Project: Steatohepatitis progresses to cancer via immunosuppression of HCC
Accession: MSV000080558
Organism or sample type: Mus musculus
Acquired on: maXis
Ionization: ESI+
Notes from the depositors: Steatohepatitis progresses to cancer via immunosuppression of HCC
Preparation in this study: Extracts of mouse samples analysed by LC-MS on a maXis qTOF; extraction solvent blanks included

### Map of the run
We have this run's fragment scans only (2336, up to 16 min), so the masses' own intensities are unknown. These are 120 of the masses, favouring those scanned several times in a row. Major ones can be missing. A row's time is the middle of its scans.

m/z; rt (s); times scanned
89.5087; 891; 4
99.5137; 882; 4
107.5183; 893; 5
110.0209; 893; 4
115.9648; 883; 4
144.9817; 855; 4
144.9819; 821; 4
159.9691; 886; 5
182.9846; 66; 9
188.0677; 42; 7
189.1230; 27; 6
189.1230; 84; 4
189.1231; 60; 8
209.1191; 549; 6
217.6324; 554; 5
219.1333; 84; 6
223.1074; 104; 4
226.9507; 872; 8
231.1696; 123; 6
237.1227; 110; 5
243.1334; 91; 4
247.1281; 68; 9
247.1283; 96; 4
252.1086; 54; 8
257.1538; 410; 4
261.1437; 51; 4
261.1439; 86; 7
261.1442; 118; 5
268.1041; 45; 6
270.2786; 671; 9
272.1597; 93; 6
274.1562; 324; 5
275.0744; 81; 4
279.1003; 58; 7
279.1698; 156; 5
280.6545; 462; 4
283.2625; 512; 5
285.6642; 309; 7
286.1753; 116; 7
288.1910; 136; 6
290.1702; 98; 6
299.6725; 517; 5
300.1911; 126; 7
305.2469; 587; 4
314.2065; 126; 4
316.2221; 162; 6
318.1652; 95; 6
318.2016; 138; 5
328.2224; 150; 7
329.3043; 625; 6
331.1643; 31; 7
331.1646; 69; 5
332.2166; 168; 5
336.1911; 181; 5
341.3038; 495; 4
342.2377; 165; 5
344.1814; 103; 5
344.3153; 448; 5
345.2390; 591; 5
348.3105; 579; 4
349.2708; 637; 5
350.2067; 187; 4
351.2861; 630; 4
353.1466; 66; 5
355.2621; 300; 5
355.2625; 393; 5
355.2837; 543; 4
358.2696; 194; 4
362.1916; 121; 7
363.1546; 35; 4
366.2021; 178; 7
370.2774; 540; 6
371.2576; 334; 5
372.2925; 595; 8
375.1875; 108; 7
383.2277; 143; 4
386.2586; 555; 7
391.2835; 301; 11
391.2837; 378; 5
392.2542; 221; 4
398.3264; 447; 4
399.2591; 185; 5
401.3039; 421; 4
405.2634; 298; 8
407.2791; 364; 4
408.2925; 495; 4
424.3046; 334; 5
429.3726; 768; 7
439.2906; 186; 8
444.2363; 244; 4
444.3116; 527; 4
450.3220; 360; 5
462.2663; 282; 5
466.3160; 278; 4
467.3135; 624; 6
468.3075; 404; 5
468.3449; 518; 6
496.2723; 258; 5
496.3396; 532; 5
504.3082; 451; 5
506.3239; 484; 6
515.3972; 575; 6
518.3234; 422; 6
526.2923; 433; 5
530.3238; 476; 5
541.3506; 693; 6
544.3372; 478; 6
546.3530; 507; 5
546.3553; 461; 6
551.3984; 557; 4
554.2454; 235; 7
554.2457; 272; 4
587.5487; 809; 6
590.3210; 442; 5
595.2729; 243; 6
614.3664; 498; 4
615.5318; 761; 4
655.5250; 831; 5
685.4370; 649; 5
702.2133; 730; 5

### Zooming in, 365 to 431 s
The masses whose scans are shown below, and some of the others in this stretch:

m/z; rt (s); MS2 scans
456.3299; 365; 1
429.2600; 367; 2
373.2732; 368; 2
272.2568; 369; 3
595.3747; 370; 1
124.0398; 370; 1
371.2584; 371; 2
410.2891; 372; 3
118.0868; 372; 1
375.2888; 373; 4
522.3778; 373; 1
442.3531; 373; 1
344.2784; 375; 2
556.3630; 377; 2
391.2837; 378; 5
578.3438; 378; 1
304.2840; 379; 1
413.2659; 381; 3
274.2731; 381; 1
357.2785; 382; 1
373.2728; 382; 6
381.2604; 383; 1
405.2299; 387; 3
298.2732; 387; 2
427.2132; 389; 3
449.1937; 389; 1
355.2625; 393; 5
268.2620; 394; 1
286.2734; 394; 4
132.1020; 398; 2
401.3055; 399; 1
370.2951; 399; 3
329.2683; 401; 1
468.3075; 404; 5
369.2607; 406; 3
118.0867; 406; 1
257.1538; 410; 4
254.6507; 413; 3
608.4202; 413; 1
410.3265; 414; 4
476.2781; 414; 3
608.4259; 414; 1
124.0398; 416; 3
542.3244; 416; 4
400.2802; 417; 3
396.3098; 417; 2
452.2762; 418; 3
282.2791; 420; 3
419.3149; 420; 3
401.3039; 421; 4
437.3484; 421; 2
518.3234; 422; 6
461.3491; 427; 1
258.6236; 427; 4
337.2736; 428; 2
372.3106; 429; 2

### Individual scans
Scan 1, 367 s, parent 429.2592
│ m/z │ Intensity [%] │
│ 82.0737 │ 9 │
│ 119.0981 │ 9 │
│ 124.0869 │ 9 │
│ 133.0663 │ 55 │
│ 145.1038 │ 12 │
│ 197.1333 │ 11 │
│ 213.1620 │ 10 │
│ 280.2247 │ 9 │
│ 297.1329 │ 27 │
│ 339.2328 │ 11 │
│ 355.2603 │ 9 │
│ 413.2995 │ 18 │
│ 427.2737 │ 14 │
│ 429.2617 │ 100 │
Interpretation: Tentative composition C24H38NaO5+. This ion alone may not settle the call.

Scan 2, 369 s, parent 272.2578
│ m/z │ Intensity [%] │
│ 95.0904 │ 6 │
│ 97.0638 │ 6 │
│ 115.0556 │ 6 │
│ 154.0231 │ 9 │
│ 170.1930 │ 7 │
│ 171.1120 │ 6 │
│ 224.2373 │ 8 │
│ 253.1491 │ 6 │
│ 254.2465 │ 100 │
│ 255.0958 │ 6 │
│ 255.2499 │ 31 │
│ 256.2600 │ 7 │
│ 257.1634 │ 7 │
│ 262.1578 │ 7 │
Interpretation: Ion formula C16H34NO2+; adduct and structure open. This scan alone may not settle the call.

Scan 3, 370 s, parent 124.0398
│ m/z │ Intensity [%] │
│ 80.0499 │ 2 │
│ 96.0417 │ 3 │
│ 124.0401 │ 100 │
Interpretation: Tentative composition C6H6NO2+. This scan alone may not settle the call.

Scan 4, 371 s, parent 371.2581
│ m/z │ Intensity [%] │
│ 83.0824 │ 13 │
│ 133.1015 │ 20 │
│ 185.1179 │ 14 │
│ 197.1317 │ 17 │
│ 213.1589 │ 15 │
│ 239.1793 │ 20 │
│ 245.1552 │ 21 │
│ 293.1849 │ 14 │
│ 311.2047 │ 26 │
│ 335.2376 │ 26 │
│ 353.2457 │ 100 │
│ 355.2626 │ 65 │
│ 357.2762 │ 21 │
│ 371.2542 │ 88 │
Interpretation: Losses from the precursor: 2 H2O to 335.2376. By mass alone: 133.1015 C10H13+.

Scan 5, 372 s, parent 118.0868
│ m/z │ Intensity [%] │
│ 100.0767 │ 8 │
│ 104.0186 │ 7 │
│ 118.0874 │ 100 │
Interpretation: Tentative composition C5H12NO2+. This scan alone may not settle the call.
Assigned peaks: 100.0767: C5H10NO+ (H2O lost); 118.0874: precursor

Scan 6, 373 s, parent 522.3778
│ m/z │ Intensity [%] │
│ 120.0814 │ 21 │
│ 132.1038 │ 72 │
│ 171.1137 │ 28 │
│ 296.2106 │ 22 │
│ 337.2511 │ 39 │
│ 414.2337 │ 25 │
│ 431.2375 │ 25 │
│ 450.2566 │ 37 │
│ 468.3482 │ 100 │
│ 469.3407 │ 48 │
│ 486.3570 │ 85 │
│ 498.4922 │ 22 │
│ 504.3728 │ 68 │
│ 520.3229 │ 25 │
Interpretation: Ion formula C30H52NO6+; adduct and structure open. Much of the strong signal is not assigned to this ion.

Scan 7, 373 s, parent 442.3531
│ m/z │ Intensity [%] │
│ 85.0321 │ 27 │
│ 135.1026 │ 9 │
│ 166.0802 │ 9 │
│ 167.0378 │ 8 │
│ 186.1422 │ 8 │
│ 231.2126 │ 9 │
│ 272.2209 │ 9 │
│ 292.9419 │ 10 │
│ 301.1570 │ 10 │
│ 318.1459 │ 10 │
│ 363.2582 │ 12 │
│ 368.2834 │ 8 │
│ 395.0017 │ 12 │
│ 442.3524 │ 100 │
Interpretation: Tentative composition C25H48NO5+. This scan alone may not settle the call.

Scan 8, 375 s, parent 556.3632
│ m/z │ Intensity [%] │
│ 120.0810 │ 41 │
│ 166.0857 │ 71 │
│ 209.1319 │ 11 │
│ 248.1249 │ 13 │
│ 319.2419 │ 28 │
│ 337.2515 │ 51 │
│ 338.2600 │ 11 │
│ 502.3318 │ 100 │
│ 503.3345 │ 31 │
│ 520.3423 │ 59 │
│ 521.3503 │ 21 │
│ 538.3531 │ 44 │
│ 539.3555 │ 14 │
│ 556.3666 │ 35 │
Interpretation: Formula C33H49NO6, ion [M+H]+. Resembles Phe-CA (CC(CCC(=O)NC(Cc1ccccc1)C(=O)O)C1CCC2C3C(O)CC4CC(O)CCC4(C)C3CC(O)C12C) but not peak for peak; possibly an isomer. Alternative with the same formula: Phe-gMCA (CC(CCC(=O)NC(Cc1ccccc1)C(=O)O)C1CCC2C3C(O)C(O)C4CC(O)CCC4(C)C3CCC12C).
Assigned peaks: 120.0810: C8H10N+; 166.0857: C9H12NO2+; 209.1319: C16H17+; 319.2419: C24H31+; 337.2515: C24H33O+; 338.2600: C24H34O+•; 502.3318: C33H44NO3+ (3 H2O lost); 520.3423: C33H46NO4+ (2 H2O lost); 556.3666: precursor

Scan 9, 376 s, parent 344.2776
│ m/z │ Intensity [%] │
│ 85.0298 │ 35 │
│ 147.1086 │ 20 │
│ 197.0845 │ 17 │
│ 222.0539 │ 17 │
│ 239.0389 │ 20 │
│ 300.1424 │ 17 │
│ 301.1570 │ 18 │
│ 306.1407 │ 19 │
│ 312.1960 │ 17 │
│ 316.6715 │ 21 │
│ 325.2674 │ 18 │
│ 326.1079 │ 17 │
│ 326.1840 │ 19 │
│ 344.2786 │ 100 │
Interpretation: Tentative composition C19H38NO4+. This scan alone may not settle the call. Much of the strong signal is not assigned to this ion.

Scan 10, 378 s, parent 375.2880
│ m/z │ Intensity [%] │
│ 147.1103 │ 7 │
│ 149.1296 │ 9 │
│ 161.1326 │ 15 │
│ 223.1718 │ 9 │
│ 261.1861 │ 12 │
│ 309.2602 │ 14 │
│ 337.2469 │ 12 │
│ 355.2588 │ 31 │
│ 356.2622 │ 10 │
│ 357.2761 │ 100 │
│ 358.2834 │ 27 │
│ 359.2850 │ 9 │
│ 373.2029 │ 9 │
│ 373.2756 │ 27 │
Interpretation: Tentative composition C24H39O3+.

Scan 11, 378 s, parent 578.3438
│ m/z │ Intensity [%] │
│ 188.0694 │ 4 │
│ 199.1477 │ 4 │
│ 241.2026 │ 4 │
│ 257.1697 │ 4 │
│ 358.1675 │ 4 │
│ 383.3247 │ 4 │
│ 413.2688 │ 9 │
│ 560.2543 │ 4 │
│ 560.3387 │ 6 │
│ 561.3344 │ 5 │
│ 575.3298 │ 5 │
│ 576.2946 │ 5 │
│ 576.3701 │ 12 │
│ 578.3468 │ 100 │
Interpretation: Appears at about the same time as scan 8, and the two masses fit one molecule, C33H49NO6, as [M+H]+ there and [M+Na]+ here. So this ion is probably C33H49NNaO6+.

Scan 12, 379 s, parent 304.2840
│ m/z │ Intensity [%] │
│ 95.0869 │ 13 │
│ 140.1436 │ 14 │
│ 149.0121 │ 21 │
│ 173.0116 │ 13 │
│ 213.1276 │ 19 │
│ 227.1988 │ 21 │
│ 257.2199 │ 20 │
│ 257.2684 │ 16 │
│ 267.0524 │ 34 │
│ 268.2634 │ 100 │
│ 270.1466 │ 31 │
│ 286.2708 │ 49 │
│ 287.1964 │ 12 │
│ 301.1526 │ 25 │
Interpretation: Losses from the precursor: 2 H2O to 268.2634.

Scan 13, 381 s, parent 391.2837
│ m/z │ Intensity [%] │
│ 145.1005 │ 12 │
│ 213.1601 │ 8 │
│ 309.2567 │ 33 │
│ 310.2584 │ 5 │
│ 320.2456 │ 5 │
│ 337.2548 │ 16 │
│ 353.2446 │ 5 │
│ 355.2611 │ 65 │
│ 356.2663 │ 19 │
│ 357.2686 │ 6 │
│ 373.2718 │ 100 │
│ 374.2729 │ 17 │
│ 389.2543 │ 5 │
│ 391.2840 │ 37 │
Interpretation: Ion formula C24H39O4+; adduct and structure open. This scan alone may not settle the call.

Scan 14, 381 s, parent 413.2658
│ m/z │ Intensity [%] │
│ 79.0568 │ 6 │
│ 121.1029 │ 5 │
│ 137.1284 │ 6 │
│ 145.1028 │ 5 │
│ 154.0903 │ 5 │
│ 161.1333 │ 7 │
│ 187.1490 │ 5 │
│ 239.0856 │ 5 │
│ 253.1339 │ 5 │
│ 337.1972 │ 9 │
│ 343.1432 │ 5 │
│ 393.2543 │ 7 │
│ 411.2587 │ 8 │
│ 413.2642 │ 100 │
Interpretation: Tentative composition C24H38NaO4+.

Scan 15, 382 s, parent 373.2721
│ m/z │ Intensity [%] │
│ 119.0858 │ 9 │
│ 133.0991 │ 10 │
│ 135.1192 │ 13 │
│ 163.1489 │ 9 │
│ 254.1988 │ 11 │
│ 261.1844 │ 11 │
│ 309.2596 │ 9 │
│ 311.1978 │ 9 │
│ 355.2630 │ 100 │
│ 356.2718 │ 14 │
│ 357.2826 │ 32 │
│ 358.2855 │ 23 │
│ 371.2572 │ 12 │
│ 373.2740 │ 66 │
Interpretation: Tentative composition C24H37O3+. Likely class: Steroids and steroid derivatives.
Assigned peaks: 119.0858: C9H11+; 163.1489: C12H19+; 261.1844: C17H25O2+; 355.2630: C24H35O2+ (H2O lost); 356.2718: C24H36O2+•; 373.2740: precursor

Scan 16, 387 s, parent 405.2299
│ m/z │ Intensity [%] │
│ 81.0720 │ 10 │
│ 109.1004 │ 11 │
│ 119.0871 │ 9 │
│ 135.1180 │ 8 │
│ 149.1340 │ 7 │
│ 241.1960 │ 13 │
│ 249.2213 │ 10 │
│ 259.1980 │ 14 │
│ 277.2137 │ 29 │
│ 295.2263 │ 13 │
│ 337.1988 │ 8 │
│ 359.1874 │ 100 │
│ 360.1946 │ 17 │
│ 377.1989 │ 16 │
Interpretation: Losses from the precursor: C2H4 to 377.1989.

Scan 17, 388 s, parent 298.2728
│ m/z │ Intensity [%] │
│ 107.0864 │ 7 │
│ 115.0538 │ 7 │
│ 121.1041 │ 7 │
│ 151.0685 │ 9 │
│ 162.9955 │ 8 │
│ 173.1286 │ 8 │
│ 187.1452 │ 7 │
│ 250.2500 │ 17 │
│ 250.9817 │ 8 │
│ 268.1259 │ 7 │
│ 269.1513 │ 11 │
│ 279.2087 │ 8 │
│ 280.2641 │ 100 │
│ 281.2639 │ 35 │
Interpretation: Ion C18H36NO2+, likely [M+H]+ of C18H35NO2; structure open.
Assigned peaks: 107.0864: C8H11+; 280.2641: C18H34NO+ (H2O lost)

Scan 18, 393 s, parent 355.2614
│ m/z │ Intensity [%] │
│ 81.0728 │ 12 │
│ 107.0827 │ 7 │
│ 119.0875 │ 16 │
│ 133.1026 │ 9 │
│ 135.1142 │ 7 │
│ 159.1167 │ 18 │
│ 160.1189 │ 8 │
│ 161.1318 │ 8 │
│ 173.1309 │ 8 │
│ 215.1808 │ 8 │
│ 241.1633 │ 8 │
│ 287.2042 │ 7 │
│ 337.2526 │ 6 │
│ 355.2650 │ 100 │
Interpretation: Ion formula C24H35O2+; adduct and structure open. This scan alone may not settle the call.

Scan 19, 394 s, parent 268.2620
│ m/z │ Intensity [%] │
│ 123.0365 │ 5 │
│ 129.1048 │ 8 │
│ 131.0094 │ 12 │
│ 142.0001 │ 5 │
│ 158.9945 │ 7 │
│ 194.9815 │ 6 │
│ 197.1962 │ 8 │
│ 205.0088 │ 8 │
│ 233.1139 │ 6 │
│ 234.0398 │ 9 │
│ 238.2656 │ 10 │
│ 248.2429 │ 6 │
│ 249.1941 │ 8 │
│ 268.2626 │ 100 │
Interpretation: Tentative composition C17H34NO+. This scan alone may not settle the call.

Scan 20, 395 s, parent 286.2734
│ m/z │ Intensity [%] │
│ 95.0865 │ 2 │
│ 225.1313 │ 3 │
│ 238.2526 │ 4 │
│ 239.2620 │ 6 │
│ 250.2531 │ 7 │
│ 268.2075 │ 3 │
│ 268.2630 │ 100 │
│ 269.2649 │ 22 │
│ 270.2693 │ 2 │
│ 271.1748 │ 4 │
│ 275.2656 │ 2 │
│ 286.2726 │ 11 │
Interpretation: Ion C17H36NO2+, likely [M+H]+ of C17H35NO2; structure open. This scan alone may not settle the call.
Assigned peaks: 250.2531: C17H32N+ (2 H2O lost); 268.2630: C17H34NO+ (H2O lost); 286.2726: precursor

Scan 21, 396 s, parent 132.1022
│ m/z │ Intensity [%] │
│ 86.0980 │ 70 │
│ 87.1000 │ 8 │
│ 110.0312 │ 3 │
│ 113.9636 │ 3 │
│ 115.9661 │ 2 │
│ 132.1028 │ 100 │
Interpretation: Ion formula C6H14NO2+; adduct and structure open. This scan alone may not settle the call.

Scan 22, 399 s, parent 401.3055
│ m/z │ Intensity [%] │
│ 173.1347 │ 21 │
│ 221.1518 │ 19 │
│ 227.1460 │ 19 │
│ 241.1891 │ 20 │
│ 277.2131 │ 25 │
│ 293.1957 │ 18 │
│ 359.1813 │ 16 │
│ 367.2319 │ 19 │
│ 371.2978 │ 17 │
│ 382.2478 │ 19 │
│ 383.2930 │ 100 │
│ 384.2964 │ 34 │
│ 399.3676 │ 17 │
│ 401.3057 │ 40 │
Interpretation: Tentative composition C26H41O3+. Much of the strong signal is not assigned to this ion.

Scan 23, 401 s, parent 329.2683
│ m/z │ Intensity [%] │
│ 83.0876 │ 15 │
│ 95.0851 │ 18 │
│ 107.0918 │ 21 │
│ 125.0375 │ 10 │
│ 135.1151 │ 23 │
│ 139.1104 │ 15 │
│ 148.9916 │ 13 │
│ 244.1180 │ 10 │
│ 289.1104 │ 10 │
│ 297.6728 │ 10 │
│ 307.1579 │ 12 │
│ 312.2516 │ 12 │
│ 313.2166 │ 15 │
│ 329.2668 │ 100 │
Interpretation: By mass alone: 95.0851 C7H11+.

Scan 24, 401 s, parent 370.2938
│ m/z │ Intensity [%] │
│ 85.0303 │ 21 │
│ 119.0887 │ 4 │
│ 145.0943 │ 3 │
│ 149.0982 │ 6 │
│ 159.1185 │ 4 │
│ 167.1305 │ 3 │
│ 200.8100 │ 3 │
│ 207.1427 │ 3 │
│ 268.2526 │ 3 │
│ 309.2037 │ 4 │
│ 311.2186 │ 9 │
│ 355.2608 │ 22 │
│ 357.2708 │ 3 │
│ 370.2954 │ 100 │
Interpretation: Tentative composition C21H40NO4+.

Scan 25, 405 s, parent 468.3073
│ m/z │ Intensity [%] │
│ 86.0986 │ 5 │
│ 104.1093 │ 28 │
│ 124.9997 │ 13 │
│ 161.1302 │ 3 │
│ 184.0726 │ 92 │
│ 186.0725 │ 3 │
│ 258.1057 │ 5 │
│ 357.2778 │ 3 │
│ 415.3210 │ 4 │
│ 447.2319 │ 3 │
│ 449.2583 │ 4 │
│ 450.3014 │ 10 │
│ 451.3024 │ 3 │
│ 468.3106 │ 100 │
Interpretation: Ion formula C22H47NO7P+; adduct and structure open. Likely class: Glycerophospholipids. This scan alone may not settle the call.
Assigned peaks: 124.9997: C2H6O4P+; 184.0726: C5H15NO4P+; 468.3106: precursor

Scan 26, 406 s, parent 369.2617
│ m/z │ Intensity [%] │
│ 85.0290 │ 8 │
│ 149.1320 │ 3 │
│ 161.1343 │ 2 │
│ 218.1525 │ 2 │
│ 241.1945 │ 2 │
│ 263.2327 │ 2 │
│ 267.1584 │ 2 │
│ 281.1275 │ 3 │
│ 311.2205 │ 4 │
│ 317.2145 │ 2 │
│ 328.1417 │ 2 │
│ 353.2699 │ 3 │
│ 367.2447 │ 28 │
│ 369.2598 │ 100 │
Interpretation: Tentative composition C19H38NaO5+. This ion alone may not settle the call.

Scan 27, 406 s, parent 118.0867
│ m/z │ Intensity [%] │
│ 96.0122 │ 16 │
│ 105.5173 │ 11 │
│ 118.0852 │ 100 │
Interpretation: Tentative composition C5H12NO2+. This scan alone may not settle the call.

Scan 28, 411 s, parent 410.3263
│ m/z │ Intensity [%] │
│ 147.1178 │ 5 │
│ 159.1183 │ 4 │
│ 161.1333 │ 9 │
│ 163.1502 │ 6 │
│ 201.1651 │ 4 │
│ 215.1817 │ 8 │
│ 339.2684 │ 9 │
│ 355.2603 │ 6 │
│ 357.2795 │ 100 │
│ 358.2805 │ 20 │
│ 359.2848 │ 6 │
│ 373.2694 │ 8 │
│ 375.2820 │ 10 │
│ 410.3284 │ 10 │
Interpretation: Likely ChenoDeoxyCholic acid, CC(CCC(=O)O)C1CCC2C3C(O)CC4CC(O)CCC4(C)C3CCC12C or a close isomer (C24H40O4, [M+NH4]+). Likely class: Steroids and steroid derivatives. This scan alone may not settle the call.
Assigned peaks: 147.1178: C11H15+; 161.1333: C12H17+; 339.2684: C24H35O+; 357.2795: C24H37O2+ (2 H2O + NH3 lost); 410.3284: precursor

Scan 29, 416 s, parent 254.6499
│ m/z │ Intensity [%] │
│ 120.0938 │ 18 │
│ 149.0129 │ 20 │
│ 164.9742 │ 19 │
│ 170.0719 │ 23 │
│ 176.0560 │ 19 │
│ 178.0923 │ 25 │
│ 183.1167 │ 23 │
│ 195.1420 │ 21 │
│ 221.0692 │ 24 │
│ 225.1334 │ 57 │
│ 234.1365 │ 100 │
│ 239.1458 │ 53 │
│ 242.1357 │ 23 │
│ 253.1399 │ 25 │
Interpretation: No confident match or formula.

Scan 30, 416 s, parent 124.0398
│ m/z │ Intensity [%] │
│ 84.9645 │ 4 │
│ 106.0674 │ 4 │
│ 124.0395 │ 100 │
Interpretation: Tentative composition C6H6NO2+. This scan alone may not settle the call.

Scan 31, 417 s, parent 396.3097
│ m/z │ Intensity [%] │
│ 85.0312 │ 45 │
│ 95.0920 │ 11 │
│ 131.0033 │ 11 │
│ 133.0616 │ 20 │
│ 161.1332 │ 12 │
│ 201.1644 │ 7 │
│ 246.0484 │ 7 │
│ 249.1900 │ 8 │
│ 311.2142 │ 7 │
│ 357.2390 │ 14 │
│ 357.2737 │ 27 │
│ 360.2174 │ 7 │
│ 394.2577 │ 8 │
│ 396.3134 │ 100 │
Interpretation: Tentative composition C23H42NO4+. Much of the strong signal is not assigned to this ion.

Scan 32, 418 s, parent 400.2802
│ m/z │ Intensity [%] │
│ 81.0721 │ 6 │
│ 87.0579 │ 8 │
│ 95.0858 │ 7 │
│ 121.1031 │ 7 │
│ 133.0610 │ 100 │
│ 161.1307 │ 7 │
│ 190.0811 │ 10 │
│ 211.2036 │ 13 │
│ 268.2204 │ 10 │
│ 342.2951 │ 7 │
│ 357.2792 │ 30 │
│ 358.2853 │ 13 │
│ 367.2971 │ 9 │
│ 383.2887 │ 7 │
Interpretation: Ion C20H38N3O5+, likely [M+H]+ of C20H37N3O5; structure open. Likely class: Carboxylic acids and derivatives.
Assigned peaks: 95.0858: C7H11+; 133.0610: C4H9N2O3+
Structure candidates for C20H37N3O5 [M+H]+, most likely first: CCCCCCCCCCCCCC(=O)NCC(=O)NC(CC(N)=O)C(=O)O, p=0.43; CCCCCCCCCCCCCC(=O)NCC(=O)NCC(=O)NCC(=O)O, p=0.10; not listed, p=0.47

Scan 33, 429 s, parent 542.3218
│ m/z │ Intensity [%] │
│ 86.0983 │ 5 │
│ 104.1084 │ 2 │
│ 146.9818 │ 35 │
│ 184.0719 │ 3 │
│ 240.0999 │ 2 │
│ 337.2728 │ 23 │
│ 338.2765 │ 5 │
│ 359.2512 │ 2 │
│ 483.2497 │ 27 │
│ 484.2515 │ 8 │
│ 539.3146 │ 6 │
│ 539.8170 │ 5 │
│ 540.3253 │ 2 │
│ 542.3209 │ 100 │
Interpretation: Ion C26H50NNaO7P+, likely [M+Na]+ of C26H50NO7P; structure open. Likely class: Glycerophospholipids.
Assigned peaks: 146.9818: C2H5NaO4P+; 483.2497: C23H41NaO7P+ (C3H9N lost); 542.3209: precursor

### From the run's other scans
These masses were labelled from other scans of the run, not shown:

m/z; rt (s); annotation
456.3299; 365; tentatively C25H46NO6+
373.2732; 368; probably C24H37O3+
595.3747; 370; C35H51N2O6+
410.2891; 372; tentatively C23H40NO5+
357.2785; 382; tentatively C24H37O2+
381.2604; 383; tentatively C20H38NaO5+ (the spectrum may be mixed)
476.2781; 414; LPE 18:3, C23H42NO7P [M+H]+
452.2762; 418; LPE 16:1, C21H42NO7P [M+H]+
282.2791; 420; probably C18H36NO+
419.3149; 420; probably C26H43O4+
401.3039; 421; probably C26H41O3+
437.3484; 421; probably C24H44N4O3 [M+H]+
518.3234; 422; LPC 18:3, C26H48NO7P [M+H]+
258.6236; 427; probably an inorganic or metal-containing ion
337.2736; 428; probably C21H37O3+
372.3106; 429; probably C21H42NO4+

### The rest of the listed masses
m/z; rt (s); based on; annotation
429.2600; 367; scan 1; tentatively C24H38NaO5+
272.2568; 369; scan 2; probably C16H34NO2+
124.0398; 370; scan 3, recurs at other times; tentatively C6H6NO2+ (perhaps background, or a peak's tail)
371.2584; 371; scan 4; unassigned
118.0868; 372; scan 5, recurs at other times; tentatively C5H12NO2+ (perhaps background, or a peak's tail)
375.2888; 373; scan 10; tentatively C24H39O3+
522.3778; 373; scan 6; probably C30H52NO6+ (the spectrum may be mixed)
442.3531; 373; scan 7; tentatively C25H48NO5+
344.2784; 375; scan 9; tentatively C19H38NO4+ (the spectrum may be mixed)
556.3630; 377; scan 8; tentatively Phe-CA or an isomer, C33H49NO6 [M+H]+
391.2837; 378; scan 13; probably C24H39O4+
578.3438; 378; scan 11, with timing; probably [M+Na]+ of the molecule that gives 556.3630 (tentatively Phe-CA or an isomer)
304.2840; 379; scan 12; unassigned
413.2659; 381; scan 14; tentatively C24H38NaO4+
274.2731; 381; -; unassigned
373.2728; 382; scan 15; tentatively C24H37O3+
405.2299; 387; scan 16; unassigned
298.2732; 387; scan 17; probably C18H35NO2 [M+H]+
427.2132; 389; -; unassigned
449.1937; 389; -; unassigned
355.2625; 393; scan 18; probably C24H35O2+
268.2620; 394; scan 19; tentatively C17H34NO+
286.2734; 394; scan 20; probably C17H35NO2 [M+H]+
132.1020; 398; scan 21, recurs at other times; probably C6H14NO2+ (perhaps background, or a peak's tail)
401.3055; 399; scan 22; tentatively C26H41O3+ (the spectrum may be mixed)
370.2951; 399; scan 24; tentatively C21H40NO4+
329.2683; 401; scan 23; unassigned
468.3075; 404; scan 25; probably C22H47NO7P+
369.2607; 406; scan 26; tentatively C19H38NaO5+
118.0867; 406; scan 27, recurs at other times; tentatively C5H12NO2+ (perhaps background, or a peak's tail)
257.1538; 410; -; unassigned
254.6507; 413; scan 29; unassigned
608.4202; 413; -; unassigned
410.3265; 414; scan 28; likely ChenoDeoxyCholic acid or an isomer, C24H40O4 [M+NH4]+
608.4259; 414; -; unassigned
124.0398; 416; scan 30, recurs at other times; tentatively C6H6NO2+ (perhaps background, or a peak's tail)
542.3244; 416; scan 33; probably C26H50NO7P [M+Na]+
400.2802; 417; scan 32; probably C20H37N3O5 [M+H]+
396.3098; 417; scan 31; tentatively C23H42NO4+ (the spectrum may be mixed)
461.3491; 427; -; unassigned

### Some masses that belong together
- At 377 s, 2 masses probably come from one molecule, tentatively Phe-CA or an isomer (C33H49NO6): 556.3630 [M+H]+ and 578.3438 [M+Na]+.